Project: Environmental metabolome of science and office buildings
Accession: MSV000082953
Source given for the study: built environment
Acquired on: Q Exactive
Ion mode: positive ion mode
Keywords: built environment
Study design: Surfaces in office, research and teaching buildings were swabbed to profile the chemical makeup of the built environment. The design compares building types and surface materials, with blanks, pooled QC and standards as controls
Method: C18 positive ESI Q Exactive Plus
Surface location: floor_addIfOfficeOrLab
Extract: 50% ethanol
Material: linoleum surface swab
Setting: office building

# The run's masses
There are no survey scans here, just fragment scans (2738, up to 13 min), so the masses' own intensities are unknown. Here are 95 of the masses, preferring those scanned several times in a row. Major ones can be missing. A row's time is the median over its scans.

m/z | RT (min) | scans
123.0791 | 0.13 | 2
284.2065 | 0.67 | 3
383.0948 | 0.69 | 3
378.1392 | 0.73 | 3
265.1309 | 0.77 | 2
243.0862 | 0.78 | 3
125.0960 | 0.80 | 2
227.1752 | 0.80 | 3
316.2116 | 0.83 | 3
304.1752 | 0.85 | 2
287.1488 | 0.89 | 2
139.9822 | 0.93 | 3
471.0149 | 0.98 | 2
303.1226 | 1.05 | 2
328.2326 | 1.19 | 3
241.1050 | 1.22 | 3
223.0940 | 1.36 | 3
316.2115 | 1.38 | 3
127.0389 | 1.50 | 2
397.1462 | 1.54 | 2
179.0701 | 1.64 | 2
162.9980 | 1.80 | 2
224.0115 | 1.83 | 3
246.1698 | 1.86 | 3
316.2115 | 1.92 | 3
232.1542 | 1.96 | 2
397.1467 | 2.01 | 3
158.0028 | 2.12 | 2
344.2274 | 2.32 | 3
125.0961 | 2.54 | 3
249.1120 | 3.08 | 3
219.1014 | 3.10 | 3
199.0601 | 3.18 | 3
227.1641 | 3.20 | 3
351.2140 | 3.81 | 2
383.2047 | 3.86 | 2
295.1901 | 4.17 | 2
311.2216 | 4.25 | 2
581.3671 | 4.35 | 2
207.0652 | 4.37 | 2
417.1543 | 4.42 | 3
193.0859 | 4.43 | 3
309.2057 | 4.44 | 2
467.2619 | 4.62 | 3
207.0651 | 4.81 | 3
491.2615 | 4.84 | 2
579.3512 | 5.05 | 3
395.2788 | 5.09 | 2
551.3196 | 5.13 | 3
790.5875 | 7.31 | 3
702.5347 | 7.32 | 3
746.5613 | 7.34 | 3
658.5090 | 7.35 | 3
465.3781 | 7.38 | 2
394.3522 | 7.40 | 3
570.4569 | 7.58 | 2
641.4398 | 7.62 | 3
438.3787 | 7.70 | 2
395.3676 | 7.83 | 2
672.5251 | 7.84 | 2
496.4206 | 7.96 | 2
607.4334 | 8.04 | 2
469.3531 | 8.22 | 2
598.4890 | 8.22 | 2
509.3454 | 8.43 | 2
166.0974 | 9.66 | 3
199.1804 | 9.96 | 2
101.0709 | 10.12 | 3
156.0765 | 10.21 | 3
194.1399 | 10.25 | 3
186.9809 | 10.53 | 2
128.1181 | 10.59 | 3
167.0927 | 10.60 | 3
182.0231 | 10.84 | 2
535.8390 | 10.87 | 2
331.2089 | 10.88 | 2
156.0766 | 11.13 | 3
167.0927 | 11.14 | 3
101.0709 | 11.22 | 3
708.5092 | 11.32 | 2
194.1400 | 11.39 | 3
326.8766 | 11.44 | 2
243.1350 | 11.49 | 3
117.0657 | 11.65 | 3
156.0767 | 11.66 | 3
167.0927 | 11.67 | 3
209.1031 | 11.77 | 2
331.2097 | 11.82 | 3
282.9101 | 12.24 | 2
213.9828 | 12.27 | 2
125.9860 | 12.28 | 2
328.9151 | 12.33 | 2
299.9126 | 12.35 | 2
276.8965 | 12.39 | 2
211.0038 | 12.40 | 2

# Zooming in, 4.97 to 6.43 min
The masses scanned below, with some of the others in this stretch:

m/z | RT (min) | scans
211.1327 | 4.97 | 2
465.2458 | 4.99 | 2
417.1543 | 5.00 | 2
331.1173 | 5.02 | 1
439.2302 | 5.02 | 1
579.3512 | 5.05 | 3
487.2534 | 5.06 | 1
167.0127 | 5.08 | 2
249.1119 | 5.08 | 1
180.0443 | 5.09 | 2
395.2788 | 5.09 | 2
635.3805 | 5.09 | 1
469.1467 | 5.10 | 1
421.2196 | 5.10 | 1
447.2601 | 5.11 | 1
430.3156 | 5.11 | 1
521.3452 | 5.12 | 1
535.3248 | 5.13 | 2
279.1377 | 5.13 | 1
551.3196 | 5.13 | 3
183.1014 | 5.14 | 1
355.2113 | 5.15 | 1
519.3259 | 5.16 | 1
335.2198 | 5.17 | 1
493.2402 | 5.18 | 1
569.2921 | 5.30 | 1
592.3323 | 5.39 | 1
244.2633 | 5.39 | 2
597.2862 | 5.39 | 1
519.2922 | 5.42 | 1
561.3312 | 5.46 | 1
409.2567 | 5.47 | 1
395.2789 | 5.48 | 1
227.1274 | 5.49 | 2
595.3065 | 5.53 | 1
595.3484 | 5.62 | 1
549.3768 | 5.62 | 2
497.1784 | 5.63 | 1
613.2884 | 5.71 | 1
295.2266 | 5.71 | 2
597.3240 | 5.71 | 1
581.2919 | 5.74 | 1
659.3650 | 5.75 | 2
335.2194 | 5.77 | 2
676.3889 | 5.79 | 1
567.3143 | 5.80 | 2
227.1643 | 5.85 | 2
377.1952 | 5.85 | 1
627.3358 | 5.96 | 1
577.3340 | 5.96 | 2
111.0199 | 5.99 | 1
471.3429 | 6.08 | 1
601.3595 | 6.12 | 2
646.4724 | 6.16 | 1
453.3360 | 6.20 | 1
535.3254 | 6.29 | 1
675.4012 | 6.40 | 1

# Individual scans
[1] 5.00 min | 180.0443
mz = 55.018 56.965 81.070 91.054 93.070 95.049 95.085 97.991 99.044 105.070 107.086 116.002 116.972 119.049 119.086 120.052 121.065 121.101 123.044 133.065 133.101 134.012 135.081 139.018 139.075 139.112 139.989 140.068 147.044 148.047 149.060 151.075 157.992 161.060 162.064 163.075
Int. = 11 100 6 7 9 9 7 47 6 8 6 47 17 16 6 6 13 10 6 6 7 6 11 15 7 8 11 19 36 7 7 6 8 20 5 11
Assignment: Low-mass fragments fit 105.070 C8H9+, 99.044 C5H7O2+, 55.018 C3H3O+.

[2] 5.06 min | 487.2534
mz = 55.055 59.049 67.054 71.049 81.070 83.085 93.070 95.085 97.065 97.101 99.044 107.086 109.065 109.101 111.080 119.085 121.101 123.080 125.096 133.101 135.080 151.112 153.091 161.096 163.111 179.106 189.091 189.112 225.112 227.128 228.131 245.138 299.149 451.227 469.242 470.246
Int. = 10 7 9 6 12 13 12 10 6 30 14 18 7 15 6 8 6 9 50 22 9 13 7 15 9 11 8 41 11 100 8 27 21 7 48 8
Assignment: Best ion formula, uncertain: C24H39O10+. Confidence 0.78.
Fragment ions:
469.242 = C24H37O9+ loss of H2O
299.149 = C15H23O6+ loss of C9H16O4
245.138 = C12H21O5+
227.128 = C12H19O4+
225.112 = C12H17O4+
189.112 = C9H17O4+
189.091 = C12H13O2+
179.106 = C11H15O2+
163.111 = C11H15O+
161.096 = C11H13O+
153.091 = C9H13O2+
151.112 = C10H15O+
135.080 = C9H11O+
133.101 = C10H13+
125.096 = C8H13O+
123.080 = C8H11O+
121.101 = C9H13+
119.085 = C9H11+
111.080 = C7H11O+
109.101 = C8H13+
109.065 = C7H9O+
107.086 = C8H11+
99.044 = C5H7O2+
97.101 = C7H13+
97.065 = C6H9O+
95.085 = C7H11+
93.070 = C7H9+
83.085 = C6H11+
81.070 = C6H9+
71.049 = C4H7O+
67.054 = C5H7+
59.049 = C3H7O+
55.055 = C4H7+

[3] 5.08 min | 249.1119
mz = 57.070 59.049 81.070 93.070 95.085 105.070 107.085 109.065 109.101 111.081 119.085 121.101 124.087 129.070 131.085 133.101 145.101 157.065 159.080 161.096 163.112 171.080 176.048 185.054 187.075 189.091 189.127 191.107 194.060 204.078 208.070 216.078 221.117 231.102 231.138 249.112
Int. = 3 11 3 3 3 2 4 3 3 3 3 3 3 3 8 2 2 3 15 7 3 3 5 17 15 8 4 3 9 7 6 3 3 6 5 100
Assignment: Composition C14H17O4+; not identified further. This scan alone may not settle the call. Confidence 0.98.
Fragment ions:
249.112 = precursor
231.102 = C14H15O3+ loss of H2O
221.117 = C13H17O3+ loss of CO
216.078 = C13H12O3+•
204.078 = C12H12O3+•
191.107 = C12H15O2+ loss of C2H2O2
189.091 = C12H13O2+ loss of C2H4O2
187.075 = C12H11O2+ loss of C2H6O2
171.080 = C12H11O+ loss of C2H6O3
163.112 = C11H15O+ loss of C3H2O3
161.096 = C11H13O+ loss of C3H4O3
159.080 = C11H11O+ loss of C3H6O3
157.065 = C11H9O+ loss of C3H8O3
145.101 = C11H13+ loss of C3H4O4
133.101 = C10H13+ loss of C4H4O4
131.085 = C10H11+ loss of C4H6O4
129.070 = C10H9+ loss of C4H8O4
121.101 = C9H13+ loss of C5H4O4
119.085 = C9H11+ loss of C5H6O4
111.081 = C7H11O+ loss of C7H6O3
109.101 = C8H13+ loss of C6H4O4
109.065 = C7H9O+ loss of C7H8O3
107.085 = C8H11+ loss of C6H6O4
105.070 = C8H9+ loss of C6H8O4
95.085 = C7H11+ loss of C7H6O4
93.070 = C7H9+ loss of C7H8O4
81.070 = C6H9+ loss of C8H8O4
59.049 = C3H7O+ loss of C11H10O3
57.070 = C4H9+ loss of C10H8O4

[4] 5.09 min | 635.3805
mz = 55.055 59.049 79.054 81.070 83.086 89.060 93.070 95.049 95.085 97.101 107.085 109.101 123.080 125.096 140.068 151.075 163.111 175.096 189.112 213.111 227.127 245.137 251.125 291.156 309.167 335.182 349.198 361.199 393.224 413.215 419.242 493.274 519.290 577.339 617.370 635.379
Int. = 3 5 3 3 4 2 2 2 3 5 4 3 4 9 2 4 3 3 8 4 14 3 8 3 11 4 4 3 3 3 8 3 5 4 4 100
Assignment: Likely formula C35H54O10 ([M+H]+, ion C35H55O10+). This scan alone may not settle the call. Confidence 0.71.
Possible structures for C35H54O10 [M+H]+ (probability):
C=C(C)C1CCC(C)=CC1c1c(OC(=O)COCCOCCOC)cc(CCCCC)cc1OC(=O)COCCOCCOC, p=27%
none of these, p=73%
Fragment ions:
635.379 = precursor
617.370 = C35H53O9+ loss of H2O
419.242 = C24H35O6+
227.127 = C12H19O4+
189.112 = C9H17O4+
175.096 = C8H15O4+
163.111 = C11H15O+
151.075 = C9H11O2+
125.096 = C8H13O+
123.080 = C8H11O+
109.101 = C8H13+
107.085 = C8H11+
97.101 = C7H13+
95.085 = C7H11+
95.049 = C6H7O+
93.070 = C7H9+
83.086 = C6H11+
81.070 = C6H9+
79.054 = C6H7+
59.049 = C3H7O+
55.055 = C4H7+

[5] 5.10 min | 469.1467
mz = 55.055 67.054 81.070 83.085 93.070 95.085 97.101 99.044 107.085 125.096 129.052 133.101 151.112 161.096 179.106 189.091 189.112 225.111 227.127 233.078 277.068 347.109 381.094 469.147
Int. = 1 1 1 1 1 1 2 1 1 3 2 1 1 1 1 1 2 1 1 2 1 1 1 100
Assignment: Likely formula C23H26O9 ([M+Na]+, ion C23H26NaO9+). This scan alone may not settle the call. Confidence 0.76.
Fragment ions:
469.147 = precursor
381.094 = C19H18NaO7+ loss of C4H8O2
347.109 = C16H20NaO7+ loss of C7H6O2
277.068 = C12H14NaO6+ loss of C11H12O3
233.078 = C11H14NaO4+
227.127 = C12H19O4+
225.111 = C12H17O4+
189.112 = C9H17O4+
189.091 = C12H13O2+
179.106 = C11H15O2+
161.096 = C11H13O+
151.112 = C10H15O+
133.101 = C10H13+
129.052 = C4H10NaO3+
125.096 = C8H13O+
107.085 = C8H11+
99.044 = C5H7O2+
97.101 = C7H13+
95.085 = C7H11+
93.070 = C7H9+
83.085 = C6H11+
81.070 = C6H9+
67.054 = C5H7+
55.055 = C4H7+

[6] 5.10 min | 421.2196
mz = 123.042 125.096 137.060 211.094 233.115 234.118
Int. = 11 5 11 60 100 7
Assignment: Low-mass fragments fit 137.060 C8H9O2+, 125.096 C8H13O+. Tentative formulas, best first: C21H34NaO7+, score 0.24.

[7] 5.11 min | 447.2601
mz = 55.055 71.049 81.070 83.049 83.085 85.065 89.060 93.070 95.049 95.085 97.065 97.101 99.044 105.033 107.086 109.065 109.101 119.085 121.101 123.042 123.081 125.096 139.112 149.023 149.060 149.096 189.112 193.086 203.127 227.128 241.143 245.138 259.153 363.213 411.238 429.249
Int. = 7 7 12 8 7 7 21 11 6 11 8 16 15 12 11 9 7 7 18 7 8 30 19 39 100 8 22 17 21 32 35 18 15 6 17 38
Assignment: Best ion formula, uncertain: C22H39O9+.
Fragment ions:
429.249 = C22H37O8+ loss of H2O
411.238 = C22H35O7+ loss of 2 H2O
259.153 = C13H23O5+ loss of C9H16O4
245.138 = C12H21O5+
241.143 = C13H21O4+
227.128 = C12H19O4+
203.127 = C10H19O4+
193.086 = C11H13O3+
189.112 = C9H17O4+
149.096 = C10H13O+
149.060 = C9H9O2+
149.023 = C8H5O3+
139.112 = C9H15O+
125.096 = C8H13O+
123.081 = C8H11O+
121.101 = C9H13+
119.085 = C9H11+
109.101 = C8H13+
109.065 = C7H9O+
107.086 = C8H11+
105.033 = C7H5O+
99.044 = C5H7O2+
97.101 = C7H13+
97.065 = C6H9O+
95.085 = C7H11+
95.049 = C6H7O+
93.070 = C7H9+
89.060 = C4H9O2+
85.065 = C5H9O+
83.085 = C6H11+
83.049 = C5H7O+
81.070 = C6H9+
71.049 = C4H7O+
55.055 = C4H7+

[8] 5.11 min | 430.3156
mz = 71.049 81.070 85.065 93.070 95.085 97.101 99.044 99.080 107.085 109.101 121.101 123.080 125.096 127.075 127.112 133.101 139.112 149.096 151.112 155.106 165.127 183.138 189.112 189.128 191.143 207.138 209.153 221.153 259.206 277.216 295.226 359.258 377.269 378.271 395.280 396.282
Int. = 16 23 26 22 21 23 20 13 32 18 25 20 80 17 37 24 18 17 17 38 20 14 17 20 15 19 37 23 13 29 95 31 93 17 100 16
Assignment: Likely formula C23H40O6 ([M+NH4]+, ion C23H44NO6+). Confidence 0.89.
Fragment ions:
395.280 = C23H39O5+ loss of H2O + NH3
377.269 = C23H37O4+ loss of 2 H2O + NH3
359.258 = C23H35O3+
295.226 = C18H31O3+ loss of C5H13NO3
221.153 = C14H21O2+
209.153 = C13H21O2+
207.138 = C13H19O2+
191.143 = C13H19O+
189.128 = C13H17O+
189.112 = C9H17O4+
183.138 = C11H19O2+
165.127 = C11H17O+
155.106 = C9H15O2+
151.112 = C10H15O+
149.096 = C10H13O+
139.112 = C9H15O+
133.101 = C10H13+
127.112 = C8H15O+
127.075 = C7H11O2+
125.096 = C8H13O+
123.080 = C8H11O+
121.101 = C9H13+
109.101 = C8H13+
107.085 = C8H11+
99.080 = C6H11O+
99.044 = C5H7O2+
97.101 = C7H13+
95.085 = C7H11+
93.070 = C7H9+
85.065 = C5H9O+
81.070 = C6H9+
71.049 = C4H7O+

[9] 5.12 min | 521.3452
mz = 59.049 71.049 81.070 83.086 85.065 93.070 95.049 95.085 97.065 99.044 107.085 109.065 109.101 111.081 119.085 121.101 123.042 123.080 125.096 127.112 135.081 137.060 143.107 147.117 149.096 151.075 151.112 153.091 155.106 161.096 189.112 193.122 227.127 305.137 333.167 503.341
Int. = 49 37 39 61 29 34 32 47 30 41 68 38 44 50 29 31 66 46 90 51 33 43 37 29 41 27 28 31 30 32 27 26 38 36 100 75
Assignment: Low-mass fragments fit 155.106 C9H15O2+, 151.112 C10H15O+, 149.096 C10H13O+, 147.117 C11H15+, 143.107 C8H15O2+, 137.060 C8H9O2+, 135.081 C9H11O+, 127.112 C8H15O+, 125.096 C8H13O+, 123.080 C8H11O+, 121.101 C9H13+, 119.085 C9H11+, 111.081 C7H11O+, 109.101 C8H13+, 109.065 C7H9O+, 107.085 C8H11+, 99.044 C5H7O2+, 97.065 C6H9O+, 95.085 C7H11+, 95.049 C6H7O+, 93.070 C7H9+, 85.065 C5H9O+, 83.086 C6H11+, 81.070 C6H9+, 71.049 C4H7O+, 59.049 C3H7O+.

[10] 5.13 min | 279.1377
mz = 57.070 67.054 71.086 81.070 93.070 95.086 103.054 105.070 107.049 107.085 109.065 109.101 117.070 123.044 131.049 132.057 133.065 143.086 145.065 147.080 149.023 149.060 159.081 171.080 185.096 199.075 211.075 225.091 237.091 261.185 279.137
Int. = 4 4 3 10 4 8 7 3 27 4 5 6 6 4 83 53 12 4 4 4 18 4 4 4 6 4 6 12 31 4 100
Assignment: Best ion formula, uncertain: C19H19O2+. Confidence 0.68.
Fragment ions:
279.137 = precursor
237.091 = C16H13O2+ loss of C3H6
225.091 = C15H13O2+ loss of C4H6
211.075 = C14H11O2+ loss of C5H8
199.075 = C13H11O2+ loss of C6H8
185.096 = C13H13O+ loss of C6H6O
171.080 = C12H11O+ loss of C7H8O
159.081 = C11H11O+ loss of C8H8O
149.060 = C9H9O2+ loss of C10H10
147.080 = C10H11O+ loss of C9H8O
145.065 = C10H9O+ loss of C9H10O
143.086 = C11H11+ loss of C8H8O2
133.065 = C9H9O+ loss of C10H10O
132.057 = C9H8O+•
131.049 = C9H7O+ loss of C10H12O
123.044 = C7H7O2+ loss of C12H12
117.070 = C9H9+ loss of C10H10O2
109.101 = C8H13+ loss of C11H6O2
109.065 = C7H9O+ loss of C12H10O
107.085 = C8H11+ loss of C11H8O2
107.049 = C7H7O+ loss of C12H12O
105.070 = C8H9+ loss of C11H10O2
103.054 = C8H7+ loss of C11H12O2
95.086 = C7H11+ loss of C12H8O2
93.070 = C7H9+ loss of C12H10O2
81.070 = C6H9+ loss of C13H10O2
71.086 = C5H11+
67.054 = C5H7+
57.070 = C4H9+

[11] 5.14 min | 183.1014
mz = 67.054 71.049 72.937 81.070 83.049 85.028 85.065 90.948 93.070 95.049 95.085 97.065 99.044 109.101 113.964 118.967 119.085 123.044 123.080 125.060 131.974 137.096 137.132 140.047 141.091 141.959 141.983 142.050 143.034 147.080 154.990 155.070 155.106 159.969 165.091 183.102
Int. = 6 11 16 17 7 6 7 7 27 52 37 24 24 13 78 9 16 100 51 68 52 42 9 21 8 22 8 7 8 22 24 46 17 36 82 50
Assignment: Likely formula C10H14O3 ([M+H]+, ion C10H15O3+). Confidence 0.82.
Fragment ions:
183.102 = precursor
165.091 = C10H13O2+ loss of H2O
155.106 = C9H15O2+ loss of CO
155.070 = C8H11O3+ loss of C2H4
147.080 = C10H11O+ loss of 2 H2O
141.091 = C8H13O2+ loss of C2H2O
140.047 = C7H8O3+•
137.096 = C9H13O+ loss of CH2O2
125.060 = C7H9O2+ loss of C3H6O
123.080 = C8H11O+ loss of C2H4O2
123.044 = C7H7O2+ loss of C3H8O
119.085 = C9H11+ loss of CH2O2 + H2O
109.101 = C8H13+ loss of C2H2O3
99.044 = C5H7O2+ loss of C5H8O
97.065 = C6H9O+ loss of C4H6O2
95.085 = C7H11+ loss of C3H4O3
95.049 = C6H7O+ loss of C4H8O2
93.070 = C7H9+ loss of C3H6O3
85.065 = C5H9O+ loss of C5H6O2
85.028 = C4H5O2+ loss of C6H10O
83.049 = C5H7O+ loss of C5H8O2
81.070 = C6H9+ loss of C4H6O3
71.049 = C4H7O+ loss of C6H8O2
67.054 = C5H7+ loss of C5H8O3

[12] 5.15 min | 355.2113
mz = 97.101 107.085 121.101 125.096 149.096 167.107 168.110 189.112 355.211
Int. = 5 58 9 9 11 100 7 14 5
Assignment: Likely formula C19H30O6 ([M+H]+, ion C19H31O6+). Confidence 0.90.
Fragment ions:
355.211 = precursor
189.112 = C9H17O4+ loss of C10H14O2
167.107 = C10H15O2+ loss of C9H16O4
149.096 = C10H13O+
125.096 = C8H13O+
121.101 = C9H13+
107.085 = C8H11+
97.101 = C7H13+

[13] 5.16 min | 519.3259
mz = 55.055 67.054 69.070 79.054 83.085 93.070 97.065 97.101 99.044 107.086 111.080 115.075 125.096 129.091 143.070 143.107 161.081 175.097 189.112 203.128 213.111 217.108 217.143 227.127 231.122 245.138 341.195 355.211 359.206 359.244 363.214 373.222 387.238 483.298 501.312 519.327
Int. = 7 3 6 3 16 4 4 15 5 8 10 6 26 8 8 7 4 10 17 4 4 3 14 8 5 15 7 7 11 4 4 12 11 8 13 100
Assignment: Low-mass fragments fit 161.081 C7H13O4+, 143.107 C8H15O2+, 143.070 C7H11O3+, 129.091 C7H13O2+, 125.096 C8H13O+, 115.075 C6H11O2+, 111.080 C7H11O+, 107.086 C8H11+, 99.044 C5H7O2+, 97.101 C7H13+, 97.065 C6H9O+, 93.070 C7H9+, 83.085 C6H11+, 79.054 C6H7+, 69.070 C5H9+, 67.054 C5H7+, 55.055 C4H7+. Tentative formulas, best first: C25H47N2O9+, score 0.31.

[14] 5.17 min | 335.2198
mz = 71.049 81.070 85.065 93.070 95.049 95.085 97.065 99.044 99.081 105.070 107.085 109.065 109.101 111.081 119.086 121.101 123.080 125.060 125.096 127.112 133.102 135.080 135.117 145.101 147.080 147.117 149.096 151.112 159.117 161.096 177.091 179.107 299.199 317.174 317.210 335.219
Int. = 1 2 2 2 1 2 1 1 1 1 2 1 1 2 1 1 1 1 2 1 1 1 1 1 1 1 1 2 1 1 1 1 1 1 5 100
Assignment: Best ion formula, uncertain: C18H32NaO4+. This scan alone may not settle the call. Confidence 0.75.
Fragment ions:
335.219 = precursor
179.107 = C11H15O2+
177.091 = C11H13O2+
161.096 = C11H13O+
159.117 = C12H15+
151.112 = C10H15O+ loss of C8H17NaO3
149.096 = C10H13O+
147.117 = C11H15+
147.080 = C10H11O+
145.101 = C11H13+
135.117 = C10H15+
135.080 = C9H11O+
133.102 = C10H13+
127.112 = C8H15O+
125.096 = C8H13O+
125.060 = C7H9O2+
123.080 = C8H11O+
121.101 = C9H13+
119.086 = C9H11+
111.081 = C7H11O+
109.101 = C8H13+
109.065 = C7H9O+
107.085 = C8H11+
105.070 = C8H9+
99.081 = C6H11O+
99.044 = C5H7O2+
97.065 = C6H9O+
95.085 = C7H11+
95.049 = C6H7O+
93.070 = C7H9+
85.065 = C5H9O+
81.070 = C6H9+
71.049 = C4H7O+

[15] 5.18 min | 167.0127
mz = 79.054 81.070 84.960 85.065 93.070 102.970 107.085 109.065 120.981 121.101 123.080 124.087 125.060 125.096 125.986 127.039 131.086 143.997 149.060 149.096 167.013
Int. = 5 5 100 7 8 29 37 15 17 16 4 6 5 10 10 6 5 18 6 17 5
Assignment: Probably not a sample metabolite as such: calcium adduct ion, CaC5H7N2O2+. Confidence 0.54.

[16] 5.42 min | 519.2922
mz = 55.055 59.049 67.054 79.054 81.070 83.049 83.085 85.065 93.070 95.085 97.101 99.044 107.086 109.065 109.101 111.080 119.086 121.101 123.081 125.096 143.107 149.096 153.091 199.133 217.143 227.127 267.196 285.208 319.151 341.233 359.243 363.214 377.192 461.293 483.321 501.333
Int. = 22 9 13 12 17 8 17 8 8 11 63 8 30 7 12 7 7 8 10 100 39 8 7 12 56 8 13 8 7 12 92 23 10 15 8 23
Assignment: Low-mass fragments fit 149.096 C10H13O+, 143.107 C8H15O2+, 125.096 C8H13O+, 123.081 C8H11O+, 121.101 C9H13+, 119.086 C9H11+, 111.080 C7H11O+, 109.101 C8H13+, 109.065 C7H9O+, 107.086 C8H11+, 99.044 C5H7O2+, 97.101 C7H13+, 95.085 C7H11+, 93.070 C7H9+, 85.065 C5H9O+, 83.085 C6H11+, 83.049 C5H7O+, 81.070 C6H9+, 79.054 C6H7+, 67.054 C5H7+, 59.049 C3H7O+, 55.055 C4H7+. Tentative formulas, best first: C27H44NaO8+, score 0.17.

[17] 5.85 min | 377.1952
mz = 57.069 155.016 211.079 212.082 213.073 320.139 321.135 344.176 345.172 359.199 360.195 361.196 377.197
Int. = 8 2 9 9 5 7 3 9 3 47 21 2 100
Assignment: Best ion formula, uncertain: C22H31O3S+. The selected precursor is its M+2 isotope peak.

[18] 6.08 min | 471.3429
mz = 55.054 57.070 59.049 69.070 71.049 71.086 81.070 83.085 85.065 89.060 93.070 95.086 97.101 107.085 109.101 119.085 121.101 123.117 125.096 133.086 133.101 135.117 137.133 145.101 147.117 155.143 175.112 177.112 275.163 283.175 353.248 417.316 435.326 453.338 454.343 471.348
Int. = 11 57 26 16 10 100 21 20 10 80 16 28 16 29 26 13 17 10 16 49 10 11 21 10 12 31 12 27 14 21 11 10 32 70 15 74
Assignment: Low-mass fragments fit 155.143 C10H19O+, 147.117 C11H15+, 145.101 C11H13+, 137.133 C10H17+, 135.117 C10H15+, 133.101 C10H13+, 133.086 C6H13O3+, 125.096 C8H13O+, 123.117 C9H15+, 121.101 C9H13+, 119.085 C9H11+, 109.101 C8H13+, 107.085 C8H11+, 97.101 C7H13+, 95.086 C7H11+, 93.070 C7H9+, 89.060 C4H9O2+, 85.065 C5H9O+, 83.085 C6H11+, 81.070 C6H9+, 71.086 C5H11+, 71.049 C4H7O+, 69.070 C5H9+, 59.049 C3H7O+, 57.070 C4H9+, 55.054 C4H7+.

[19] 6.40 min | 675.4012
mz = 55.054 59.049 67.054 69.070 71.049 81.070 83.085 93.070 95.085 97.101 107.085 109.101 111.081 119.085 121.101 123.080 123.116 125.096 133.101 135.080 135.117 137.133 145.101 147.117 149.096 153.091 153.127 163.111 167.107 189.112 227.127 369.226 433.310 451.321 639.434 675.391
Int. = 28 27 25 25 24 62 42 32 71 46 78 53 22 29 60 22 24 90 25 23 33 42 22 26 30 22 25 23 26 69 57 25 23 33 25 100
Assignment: Low-mass fragments fit 167.107 C10H15O2+, 163.111 C11H15O+, 153.127 C10H17O+, 149.096 C10H13O+, 147.117 C11H15+, 145.101 C11H13+, 137.133 C10H17+, 135.117 C10H15+, 135.080 C9H11O+, 133.101 C10H13+, 125.096 C8H13O+, 123.116 C9H15+, 123.080 C8H11O+, 121.101 C9H13+, 119.085 C9H11+, 111.081 C7H11O+, 109.101 C8H13+, 107.085 C8H11+, 97.101 C7H13+, 95.085 C7H11+, 93.070 C7H9+, 83.085 C6H11+, 81.070 C6H9+, 71.049 C4H7O+, 69.070 C5H9+, 67.054 C5H7+, 59.049 C3H7O+, 55.054 C4H7+.

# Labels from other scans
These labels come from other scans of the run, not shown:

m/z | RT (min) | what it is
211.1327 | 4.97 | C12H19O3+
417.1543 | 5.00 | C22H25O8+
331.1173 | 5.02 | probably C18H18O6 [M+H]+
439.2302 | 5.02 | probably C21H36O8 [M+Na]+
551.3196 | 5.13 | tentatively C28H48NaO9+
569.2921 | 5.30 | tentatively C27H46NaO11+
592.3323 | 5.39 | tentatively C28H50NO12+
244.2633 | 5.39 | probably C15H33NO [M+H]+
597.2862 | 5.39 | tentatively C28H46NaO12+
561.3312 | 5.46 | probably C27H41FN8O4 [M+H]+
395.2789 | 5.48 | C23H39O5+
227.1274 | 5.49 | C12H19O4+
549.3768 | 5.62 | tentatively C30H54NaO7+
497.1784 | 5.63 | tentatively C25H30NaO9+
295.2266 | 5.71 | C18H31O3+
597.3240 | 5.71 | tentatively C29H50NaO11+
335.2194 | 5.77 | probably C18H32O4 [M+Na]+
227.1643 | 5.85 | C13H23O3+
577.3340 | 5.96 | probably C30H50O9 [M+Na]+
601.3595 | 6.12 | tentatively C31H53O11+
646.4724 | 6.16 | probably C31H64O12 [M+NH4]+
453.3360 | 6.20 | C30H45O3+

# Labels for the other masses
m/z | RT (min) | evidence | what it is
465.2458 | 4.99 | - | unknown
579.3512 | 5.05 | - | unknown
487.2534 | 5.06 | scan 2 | tentatively C24H39O10+
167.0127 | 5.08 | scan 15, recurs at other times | probably a calcium adduct ion (perhaps background, or a peak's tail)
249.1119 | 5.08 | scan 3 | probably C14H17O4+
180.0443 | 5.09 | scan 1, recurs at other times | unknown (perhaps background, or a peak's tail)
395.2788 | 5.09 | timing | probably [M+H-H2O]+ of the molecule that gives 430.3156 (C23H40O6)
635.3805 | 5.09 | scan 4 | probably C35H54O10 [M+H]+
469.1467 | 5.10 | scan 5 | probably C23H26O9 [M+Na]+
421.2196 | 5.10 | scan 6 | unknown
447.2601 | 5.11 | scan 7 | tentatively C22H39O9+
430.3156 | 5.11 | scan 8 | probably C23H40O6 [M+NH4]+
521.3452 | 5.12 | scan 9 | unknown
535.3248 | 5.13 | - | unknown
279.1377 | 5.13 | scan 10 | tentatively C19H19O2+
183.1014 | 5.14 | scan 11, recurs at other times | probably C10H14O3 [M+H]+ (perhaps background, or a peak's tail)
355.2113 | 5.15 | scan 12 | probably C19H30O6 [M+H]+
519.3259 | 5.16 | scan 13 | unknown
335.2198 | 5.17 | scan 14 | tentatively C18H32NaO4+
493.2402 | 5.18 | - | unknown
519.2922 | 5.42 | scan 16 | unknown
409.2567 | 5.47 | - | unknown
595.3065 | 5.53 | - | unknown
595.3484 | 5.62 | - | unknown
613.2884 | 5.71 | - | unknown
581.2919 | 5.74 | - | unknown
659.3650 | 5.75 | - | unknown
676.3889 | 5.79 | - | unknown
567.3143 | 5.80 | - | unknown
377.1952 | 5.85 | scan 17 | perhaps an isotope peak of C22H31O3S+
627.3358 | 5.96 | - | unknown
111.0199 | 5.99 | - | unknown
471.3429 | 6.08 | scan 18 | unknown
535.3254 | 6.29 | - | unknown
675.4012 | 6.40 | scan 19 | unknown

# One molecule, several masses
- At 5.11 min, 2 masses probably come from one molecule, C23H40O6: 430.3156 [M+NH4]+ and 395.2788 [M+H-H2O]+.